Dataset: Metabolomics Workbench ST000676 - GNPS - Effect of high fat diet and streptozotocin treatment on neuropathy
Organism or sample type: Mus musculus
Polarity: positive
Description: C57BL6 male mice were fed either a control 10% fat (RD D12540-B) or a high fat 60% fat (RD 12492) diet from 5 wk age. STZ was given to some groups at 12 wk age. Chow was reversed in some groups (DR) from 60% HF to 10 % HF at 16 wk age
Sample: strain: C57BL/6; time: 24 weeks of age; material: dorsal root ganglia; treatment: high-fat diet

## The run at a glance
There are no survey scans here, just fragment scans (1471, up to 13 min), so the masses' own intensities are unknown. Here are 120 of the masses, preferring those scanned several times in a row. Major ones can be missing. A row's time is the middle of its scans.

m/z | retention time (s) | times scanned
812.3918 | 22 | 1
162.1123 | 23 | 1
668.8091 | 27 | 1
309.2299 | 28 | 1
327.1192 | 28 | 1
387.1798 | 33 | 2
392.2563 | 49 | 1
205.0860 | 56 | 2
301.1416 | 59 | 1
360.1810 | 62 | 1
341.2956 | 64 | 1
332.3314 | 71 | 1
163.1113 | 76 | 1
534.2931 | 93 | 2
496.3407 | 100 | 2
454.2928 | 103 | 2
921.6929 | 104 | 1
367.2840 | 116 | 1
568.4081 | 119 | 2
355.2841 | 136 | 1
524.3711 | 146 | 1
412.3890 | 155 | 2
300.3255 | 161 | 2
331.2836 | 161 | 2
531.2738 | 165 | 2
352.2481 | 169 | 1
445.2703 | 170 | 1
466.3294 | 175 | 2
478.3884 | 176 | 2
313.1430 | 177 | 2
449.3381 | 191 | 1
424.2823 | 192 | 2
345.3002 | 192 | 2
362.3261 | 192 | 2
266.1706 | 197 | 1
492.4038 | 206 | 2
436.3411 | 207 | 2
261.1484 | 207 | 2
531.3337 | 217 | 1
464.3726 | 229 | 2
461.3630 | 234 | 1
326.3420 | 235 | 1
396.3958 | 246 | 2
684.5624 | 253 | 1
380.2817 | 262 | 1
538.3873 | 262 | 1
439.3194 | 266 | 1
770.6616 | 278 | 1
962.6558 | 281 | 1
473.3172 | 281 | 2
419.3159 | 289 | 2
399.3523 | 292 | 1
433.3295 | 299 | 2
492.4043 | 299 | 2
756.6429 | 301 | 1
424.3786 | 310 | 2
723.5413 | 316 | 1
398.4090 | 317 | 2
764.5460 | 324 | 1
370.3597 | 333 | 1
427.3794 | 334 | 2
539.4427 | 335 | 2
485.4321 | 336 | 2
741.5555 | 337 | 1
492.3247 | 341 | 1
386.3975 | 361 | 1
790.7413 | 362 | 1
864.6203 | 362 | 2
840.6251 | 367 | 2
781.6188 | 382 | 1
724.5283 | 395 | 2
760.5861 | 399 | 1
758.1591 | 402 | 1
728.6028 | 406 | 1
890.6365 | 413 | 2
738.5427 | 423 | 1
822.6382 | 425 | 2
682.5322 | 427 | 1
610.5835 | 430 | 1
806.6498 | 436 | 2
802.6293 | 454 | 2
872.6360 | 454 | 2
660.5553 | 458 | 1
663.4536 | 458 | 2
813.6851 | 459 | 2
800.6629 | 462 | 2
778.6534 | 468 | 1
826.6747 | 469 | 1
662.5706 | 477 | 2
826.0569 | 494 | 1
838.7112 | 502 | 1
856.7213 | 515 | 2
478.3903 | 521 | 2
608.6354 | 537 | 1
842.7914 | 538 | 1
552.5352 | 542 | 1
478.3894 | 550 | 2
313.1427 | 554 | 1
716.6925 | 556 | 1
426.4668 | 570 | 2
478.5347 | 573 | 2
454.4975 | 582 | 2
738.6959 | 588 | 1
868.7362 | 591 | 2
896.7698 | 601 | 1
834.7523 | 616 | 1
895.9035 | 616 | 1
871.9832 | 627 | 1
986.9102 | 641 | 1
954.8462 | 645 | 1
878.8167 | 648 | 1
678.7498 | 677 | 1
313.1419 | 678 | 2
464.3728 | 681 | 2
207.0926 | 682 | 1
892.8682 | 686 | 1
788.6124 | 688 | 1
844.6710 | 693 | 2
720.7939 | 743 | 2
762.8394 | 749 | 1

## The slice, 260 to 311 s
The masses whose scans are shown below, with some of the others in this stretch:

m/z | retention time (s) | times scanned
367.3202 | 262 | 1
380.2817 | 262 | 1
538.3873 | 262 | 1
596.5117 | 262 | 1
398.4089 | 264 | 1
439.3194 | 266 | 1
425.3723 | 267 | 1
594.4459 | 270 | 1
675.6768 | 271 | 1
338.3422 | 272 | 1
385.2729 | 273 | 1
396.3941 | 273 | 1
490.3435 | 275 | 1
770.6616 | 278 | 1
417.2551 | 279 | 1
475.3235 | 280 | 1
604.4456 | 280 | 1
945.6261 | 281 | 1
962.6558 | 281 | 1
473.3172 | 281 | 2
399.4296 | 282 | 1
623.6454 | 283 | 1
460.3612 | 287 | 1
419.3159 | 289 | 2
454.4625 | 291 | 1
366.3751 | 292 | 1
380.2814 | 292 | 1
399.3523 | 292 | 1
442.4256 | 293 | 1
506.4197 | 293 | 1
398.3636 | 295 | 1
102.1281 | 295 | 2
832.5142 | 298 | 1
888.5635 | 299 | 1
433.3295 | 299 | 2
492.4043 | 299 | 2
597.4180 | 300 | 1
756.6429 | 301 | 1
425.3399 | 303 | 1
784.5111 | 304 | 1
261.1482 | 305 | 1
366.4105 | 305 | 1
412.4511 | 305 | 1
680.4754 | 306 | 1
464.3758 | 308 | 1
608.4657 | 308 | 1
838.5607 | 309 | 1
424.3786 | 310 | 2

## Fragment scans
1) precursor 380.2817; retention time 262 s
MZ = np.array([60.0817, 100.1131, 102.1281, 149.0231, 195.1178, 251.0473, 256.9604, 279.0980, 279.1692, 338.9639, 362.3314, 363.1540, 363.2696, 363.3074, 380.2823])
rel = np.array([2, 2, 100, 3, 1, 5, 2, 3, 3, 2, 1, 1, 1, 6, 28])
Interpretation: Ranked ion formulas (unconfirmed): C22H38NO4+ 0.31. By mass alone: 102.1281 C6H16N+.

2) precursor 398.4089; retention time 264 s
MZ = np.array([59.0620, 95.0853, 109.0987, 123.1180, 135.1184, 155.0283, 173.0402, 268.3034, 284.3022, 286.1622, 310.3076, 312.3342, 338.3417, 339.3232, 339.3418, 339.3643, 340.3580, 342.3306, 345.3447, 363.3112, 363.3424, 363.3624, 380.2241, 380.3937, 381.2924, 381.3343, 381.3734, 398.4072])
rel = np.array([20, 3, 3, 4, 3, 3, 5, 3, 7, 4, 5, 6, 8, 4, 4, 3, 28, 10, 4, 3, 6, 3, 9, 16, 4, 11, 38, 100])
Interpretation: By mass alone: 123.1180 C9H15+, 95.0853 C7H11+.

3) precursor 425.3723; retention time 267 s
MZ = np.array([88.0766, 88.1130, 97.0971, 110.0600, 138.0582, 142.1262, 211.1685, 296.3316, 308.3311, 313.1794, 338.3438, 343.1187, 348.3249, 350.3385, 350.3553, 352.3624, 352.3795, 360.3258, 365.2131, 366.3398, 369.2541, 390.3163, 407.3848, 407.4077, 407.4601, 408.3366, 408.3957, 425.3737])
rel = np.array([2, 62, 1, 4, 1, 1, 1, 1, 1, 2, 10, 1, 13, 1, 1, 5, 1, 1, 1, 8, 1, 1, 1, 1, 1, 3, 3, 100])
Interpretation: Ranked ion formulas (unconfirmed): C25H49N2O3+ 0.40. By mass alone: 88.1130 C5H14N+.

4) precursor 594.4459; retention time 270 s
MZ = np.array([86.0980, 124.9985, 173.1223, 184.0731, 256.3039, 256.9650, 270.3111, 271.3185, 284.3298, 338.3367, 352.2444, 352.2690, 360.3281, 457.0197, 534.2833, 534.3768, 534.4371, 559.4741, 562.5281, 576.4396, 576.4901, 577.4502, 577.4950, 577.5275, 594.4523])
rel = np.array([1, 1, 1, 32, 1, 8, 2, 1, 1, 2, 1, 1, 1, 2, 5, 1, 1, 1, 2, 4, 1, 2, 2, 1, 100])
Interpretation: Ranked ion formulas (unconfirmed): C31H65NO7P+ 0.15.

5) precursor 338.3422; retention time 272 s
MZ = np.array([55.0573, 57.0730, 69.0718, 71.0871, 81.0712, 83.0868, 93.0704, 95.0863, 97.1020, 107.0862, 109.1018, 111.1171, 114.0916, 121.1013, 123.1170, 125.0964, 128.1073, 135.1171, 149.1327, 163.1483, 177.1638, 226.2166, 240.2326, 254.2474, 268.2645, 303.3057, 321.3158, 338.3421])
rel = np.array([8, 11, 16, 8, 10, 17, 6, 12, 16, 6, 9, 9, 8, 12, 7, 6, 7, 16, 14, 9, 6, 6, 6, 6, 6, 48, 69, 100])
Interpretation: Tentatively the lipid FA 22:1 amide (C22H43NO, [M+H]+).
Peak assignments:
93.0704 C7H9+
95.0863 C7H11+
97.1020 C7H13+
107.0862 C8H11+
109.1018 C8H13+
111.1171 C8H15+
114.0916 C6H12NO+
121.1013 C9H13+
123.1170 C9H15+
125.0964 C8H13O+
128.1073 C7H14NO+
135.1171 C10H15+
149.1327 C11H17+
163.1483 C12H19+
177.1638 C13H21+
226.2166 C14H28NO+ (C8H16 lost)
240.2326 C15H30NO+ (C7H14 lost)
254.2474 C16H32NO+ (C6H12 lost)
268.2645 C17H34NO+ (C5H10 lost)
303.3057 C22H39+ (H2O + NH3 lost)
321.3158 C22H41O+ (NH3 lost)
338.3421 C22H44NO+ (precursor)

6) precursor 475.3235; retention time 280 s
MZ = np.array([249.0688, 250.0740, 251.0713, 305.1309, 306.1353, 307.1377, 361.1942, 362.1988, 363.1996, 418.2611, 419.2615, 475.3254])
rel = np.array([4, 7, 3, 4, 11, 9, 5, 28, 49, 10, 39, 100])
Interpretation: Best ion formula, uncertain: C29H46O3P+. What was isolated is the M+2 isotope of that ion.

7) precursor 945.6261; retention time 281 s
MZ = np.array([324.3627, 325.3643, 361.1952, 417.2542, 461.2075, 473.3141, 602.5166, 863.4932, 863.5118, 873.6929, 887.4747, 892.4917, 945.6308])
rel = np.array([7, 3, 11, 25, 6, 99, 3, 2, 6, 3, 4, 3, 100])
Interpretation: Best ion formula, uncertain: C58H91O6P2+.
Peak assignments:
473.3141 C22H51O6P2+
945.6308 C58H91O6P2+ (precursor)

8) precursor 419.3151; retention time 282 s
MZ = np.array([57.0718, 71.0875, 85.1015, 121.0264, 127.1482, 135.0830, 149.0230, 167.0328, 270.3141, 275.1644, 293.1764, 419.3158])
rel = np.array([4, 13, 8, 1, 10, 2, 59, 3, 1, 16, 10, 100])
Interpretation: Likely Diisononyl phthalate, CC(C)CCCCCCOC(=O)c1ccccc1C(=O)OCCCCCCC(C)C or a close isomer (C26H42O4, [M+H]+). Likely class: Benzene and substituted derivatives.
Peak assignments:
85.1015 C6H13+
127.1482 C9H19+
149.0230 C8H5O3+
167.0328 C8H7O4+
275.1644 C17H23O3+ (C9H20O lost)
293.1764 C17H25O4+ (C9H18 lost)
419.3158 C26H43O4+ (precursor)

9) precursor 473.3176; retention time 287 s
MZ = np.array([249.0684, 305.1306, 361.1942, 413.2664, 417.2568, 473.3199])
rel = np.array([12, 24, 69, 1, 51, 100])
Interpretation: Best ion formula, uncertain: C29H46O3P+. Likely class: Benzene and substituted derivatives.
Peak assignments:
305.1306 C17H22O3P+ (C12H24 lost)
361.1942 C21H30O3P+ (C8H16 lost)
417.2568 C25H38O3P+ (C4H8 lost)
473.3199 C29H46O3P+ (precursor)

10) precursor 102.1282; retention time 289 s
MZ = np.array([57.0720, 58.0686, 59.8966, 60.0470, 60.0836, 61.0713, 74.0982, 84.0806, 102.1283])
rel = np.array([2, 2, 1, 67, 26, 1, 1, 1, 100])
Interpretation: Best ion formula, uncertain: C6H16N+.

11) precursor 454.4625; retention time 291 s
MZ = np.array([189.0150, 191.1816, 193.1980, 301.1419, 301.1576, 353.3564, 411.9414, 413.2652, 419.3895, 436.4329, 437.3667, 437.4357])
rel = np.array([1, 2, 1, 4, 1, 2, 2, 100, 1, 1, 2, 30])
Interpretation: Best ion formula, uncertain: C29H60NO2+. Some main peaks are unassigned, so the spectrum may be mixed.

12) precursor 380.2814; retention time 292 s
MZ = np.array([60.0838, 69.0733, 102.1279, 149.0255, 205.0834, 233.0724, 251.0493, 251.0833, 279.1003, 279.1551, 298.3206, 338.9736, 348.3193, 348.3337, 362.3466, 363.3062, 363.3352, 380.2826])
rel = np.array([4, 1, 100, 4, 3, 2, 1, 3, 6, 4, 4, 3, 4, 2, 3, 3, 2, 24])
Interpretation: Ranked ion formulas (unconfirmed): C22H38NO4+ 0.09. By mass alone: 102.1279 C6H16N+.

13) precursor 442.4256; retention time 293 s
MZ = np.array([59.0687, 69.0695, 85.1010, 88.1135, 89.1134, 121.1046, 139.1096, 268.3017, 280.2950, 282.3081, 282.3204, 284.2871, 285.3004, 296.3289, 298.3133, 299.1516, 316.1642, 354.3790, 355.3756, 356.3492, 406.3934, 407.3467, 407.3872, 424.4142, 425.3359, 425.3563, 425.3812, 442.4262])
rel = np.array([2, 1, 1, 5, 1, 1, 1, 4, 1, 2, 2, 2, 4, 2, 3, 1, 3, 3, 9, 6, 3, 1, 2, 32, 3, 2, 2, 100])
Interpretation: Best ion formula, uncertain: C27H56NO3+. A better scan would help confirm this.
Peak assignments:
268.3017 C18H38N+ (C9H18O3 lost)
296.3289 C20H42N+ (C7H14O3 lost)
407.3872 C27H51O2+ (H2O + NH3 lost)
424.4142 C27H54NO2+ (H2O lost)
442.4262 C27H56NO3+ (precursor)

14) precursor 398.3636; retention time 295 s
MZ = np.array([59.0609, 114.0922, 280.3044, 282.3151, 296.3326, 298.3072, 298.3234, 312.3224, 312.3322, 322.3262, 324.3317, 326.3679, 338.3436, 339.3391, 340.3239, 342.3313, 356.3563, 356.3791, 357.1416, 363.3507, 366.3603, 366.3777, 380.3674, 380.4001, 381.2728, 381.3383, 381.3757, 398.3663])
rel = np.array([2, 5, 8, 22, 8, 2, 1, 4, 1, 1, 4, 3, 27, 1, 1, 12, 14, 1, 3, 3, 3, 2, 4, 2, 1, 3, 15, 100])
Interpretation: Losses from the precursor: C2H4O2 to 338.3436. By mass alone: 114.0922 C6H12NO+, 59.0609 C2H7N2+.

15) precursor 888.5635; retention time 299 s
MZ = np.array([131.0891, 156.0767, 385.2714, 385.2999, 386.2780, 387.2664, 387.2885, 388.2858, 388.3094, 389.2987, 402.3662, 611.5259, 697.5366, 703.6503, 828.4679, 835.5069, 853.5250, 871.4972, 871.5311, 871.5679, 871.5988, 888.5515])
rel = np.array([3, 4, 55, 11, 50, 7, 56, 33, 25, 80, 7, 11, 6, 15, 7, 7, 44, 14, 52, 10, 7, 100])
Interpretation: Best ion formula, uncertain: C50H81NO10P+. What was isolated is the M+2 isotope of that ion.

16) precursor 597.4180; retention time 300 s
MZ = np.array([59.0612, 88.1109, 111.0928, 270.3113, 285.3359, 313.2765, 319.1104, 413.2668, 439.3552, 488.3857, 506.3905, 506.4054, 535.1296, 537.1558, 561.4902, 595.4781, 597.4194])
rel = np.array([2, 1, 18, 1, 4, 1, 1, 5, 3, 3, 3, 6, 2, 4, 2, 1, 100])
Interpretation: By mass alone: 111.0928 C6H11N2+, 59.0612 C2H7N2+.

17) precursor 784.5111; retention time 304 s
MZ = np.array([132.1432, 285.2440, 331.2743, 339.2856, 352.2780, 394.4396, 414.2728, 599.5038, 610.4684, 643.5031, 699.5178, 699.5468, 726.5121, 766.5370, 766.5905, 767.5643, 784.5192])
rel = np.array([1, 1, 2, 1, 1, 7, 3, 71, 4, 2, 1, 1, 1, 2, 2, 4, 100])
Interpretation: PS 36:4, C42H74NO10P, [M+H]+; phosphatidylserine by its class-specific fragments. Only the total of carbons and double bonds is known.
Peak assignments:
394.4396 C27H56N+
599.5038 C39H67O4+ (C3H8NO6P lost)
610.4684 C35H64NO7+ (C7H11O3P lost)
784.5192 C42H75NO10P+ (precursor)

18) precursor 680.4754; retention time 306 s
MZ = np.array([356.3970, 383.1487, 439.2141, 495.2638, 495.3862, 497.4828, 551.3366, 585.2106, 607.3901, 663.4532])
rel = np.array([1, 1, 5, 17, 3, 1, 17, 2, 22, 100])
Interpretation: Likely Tris(2,4-di-tert-butylphenyl)phosphate, CC(C)(C)c1ccc(OP(=O)(Oc2ccc(C(C)(C)C)cc2C(C)(C)C)Oc2ccc(C(C)(C)C)cc2C(C)(C)C)c(C(C)(C)C)c1 or a close isomer (C42H63O4P, [M+NH4]+). Likely class: Organic phosphoric acids and derivatives.
Chance of each structure for C42H63O4P [M+NH4]+:
Tris(2,4-di-tert-butylphenyl)phosphate, CC(C)(C)c1ccc(OP(=O)(Oc2ccc(C(C)(C)C)cc2C(C)(C)C)Oc2ccc(C(C)(C)C)cc2C(C)(C)C)c(C(C)(C)C)c1: 0.36
tris(3,5-ditert-butylphenyl) phosphate, CC(C)(C)c1cc(OP(=O)(Oc2cc(C(C)(C)C)cc(C(C)(C)C)c2)Oc2cc(C(C)(C)C)cc(C(C)(C)C)c2)cc(C(C)(C)C)c1: 0.04
something else: 0.60
Peak assignments:
495.2638 C30H40O4P+ (C12H27N lost)
607.3901 C38H56O4P+ (C4H11N lost)
663.4532 C42H64O4P+ (NH3 lost)

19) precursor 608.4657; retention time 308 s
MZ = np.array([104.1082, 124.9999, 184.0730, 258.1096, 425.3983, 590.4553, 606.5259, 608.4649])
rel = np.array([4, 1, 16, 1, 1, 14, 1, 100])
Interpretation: lysophosphatidylcholine; LPC 24:0; C32H66NO7P; [M+H]+.
Peak assignments:
124.9999 C2H6O4P+
184.0730 C5H15NO4P+
425.3983 C27H53O3+ (C5H14NO4P lost)
590.4553 C32H65NO6P+ (H2O lost)
608.4649 C32H67NO7P+ (precursor)

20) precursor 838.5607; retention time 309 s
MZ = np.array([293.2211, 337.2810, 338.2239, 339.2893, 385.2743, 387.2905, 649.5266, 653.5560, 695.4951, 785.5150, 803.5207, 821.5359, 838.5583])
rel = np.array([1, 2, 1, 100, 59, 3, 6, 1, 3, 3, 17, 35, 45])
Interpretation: Best ion formula, uncertain: C46H81NO10P+.
Peak assignments:
339.2893 C21H39O3+
385.2743 C25H37O3+
803.5207 C46H76O9P+ (H2O + NH3 lost)
821.5359 C46H78O10P+ (NH3 lost)
838.5583 C46H81NO10P+ (precursor)

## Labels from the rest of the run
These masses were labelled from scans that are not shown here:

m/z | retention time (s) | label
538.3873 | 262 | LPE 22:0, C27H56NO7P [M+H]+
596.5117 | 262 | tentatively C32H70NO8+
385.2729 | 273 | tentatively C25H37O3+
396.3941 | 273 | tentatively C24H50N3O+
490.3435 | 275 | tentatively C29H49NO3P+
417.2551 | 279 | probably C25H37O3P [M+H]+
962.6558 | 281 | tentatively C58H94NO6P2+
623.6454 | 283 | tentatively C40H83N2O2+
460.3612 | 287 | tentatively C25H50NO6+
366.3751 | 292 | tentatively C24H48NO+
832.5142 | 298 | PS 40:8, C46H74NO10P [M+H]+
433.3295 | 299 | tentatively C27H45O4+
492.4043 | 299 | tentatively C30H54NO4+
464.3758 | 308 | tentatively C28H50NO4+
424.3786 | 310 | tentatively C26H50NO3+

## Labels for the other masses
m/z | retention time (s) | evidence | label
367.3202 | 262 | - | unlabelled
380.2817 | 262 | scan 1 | unlabelled
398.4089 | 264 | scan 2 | unlabelled
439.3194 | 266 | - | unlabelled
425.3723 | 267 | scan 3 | unlabelled
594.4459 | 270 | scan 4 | unlabelled
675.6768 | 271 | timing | probably [2M+H]+ of the molecule that gives 338.3422 (tentatively FA 22:1 amide), usually a lab contaminant
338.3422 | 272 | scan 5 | tentatively FA 22:1 amide, C22H43NO [M+H]+, usually a lab contaminant
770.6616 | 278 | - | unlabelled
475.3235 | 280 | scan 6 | perhaps an isotope peak of C29H46O3P+
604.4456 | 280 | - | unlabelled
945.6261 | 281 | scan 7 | tentatively C58H91O6P2+
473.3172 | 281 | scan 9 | tentatively C29H46O3P+
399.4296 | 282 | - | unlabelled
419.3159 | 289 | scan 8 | likely Diisononyl phthalate or an isomer, C26H42O4 [M+H]+, usually a lab contaminant
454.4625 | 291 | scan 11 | tentatively C29H60NO2+ (the spectrum may be mixed)
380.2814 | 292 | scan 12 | unlabelled
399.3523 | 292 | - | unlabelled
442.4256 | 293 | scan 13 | tentatively C27H56NO3+
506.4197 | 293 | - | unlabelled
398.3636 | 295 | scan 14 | unlabelled
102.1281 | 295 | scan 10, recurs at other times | tentatively C6H16N+ (perhaps background, or a peak's tail)
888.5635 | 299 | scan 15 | perhaps an isotope peak of C50H81NO10P+
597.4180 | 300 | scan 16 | unlabelled
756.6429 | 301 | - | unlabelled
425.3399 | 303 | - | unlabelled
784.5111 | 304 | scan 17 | PS 36:4, C42H74NO10P [M+H]+
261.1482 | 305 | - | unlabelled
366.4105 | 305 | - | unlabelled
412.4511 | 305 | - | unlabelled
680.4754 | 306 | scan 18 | likely Tris(2,4-di-tert-butylphenyl)phosphate or an isomer, C42H63O4P [M+NH4]+, usually a lab contaminant
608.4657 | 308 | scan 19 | LPC 24:0, C32H66NO7P [M+H]+
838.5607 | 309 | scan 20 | tentatively C46H81NO10P+

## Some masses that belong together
- At 272 s, 2 masses probably come from one molecule, tentatively FA 22:1 amide (C22H43NO), usually a lab contaminant: 338.3422 [M+H]+ and 675.6768 [2M+H]+.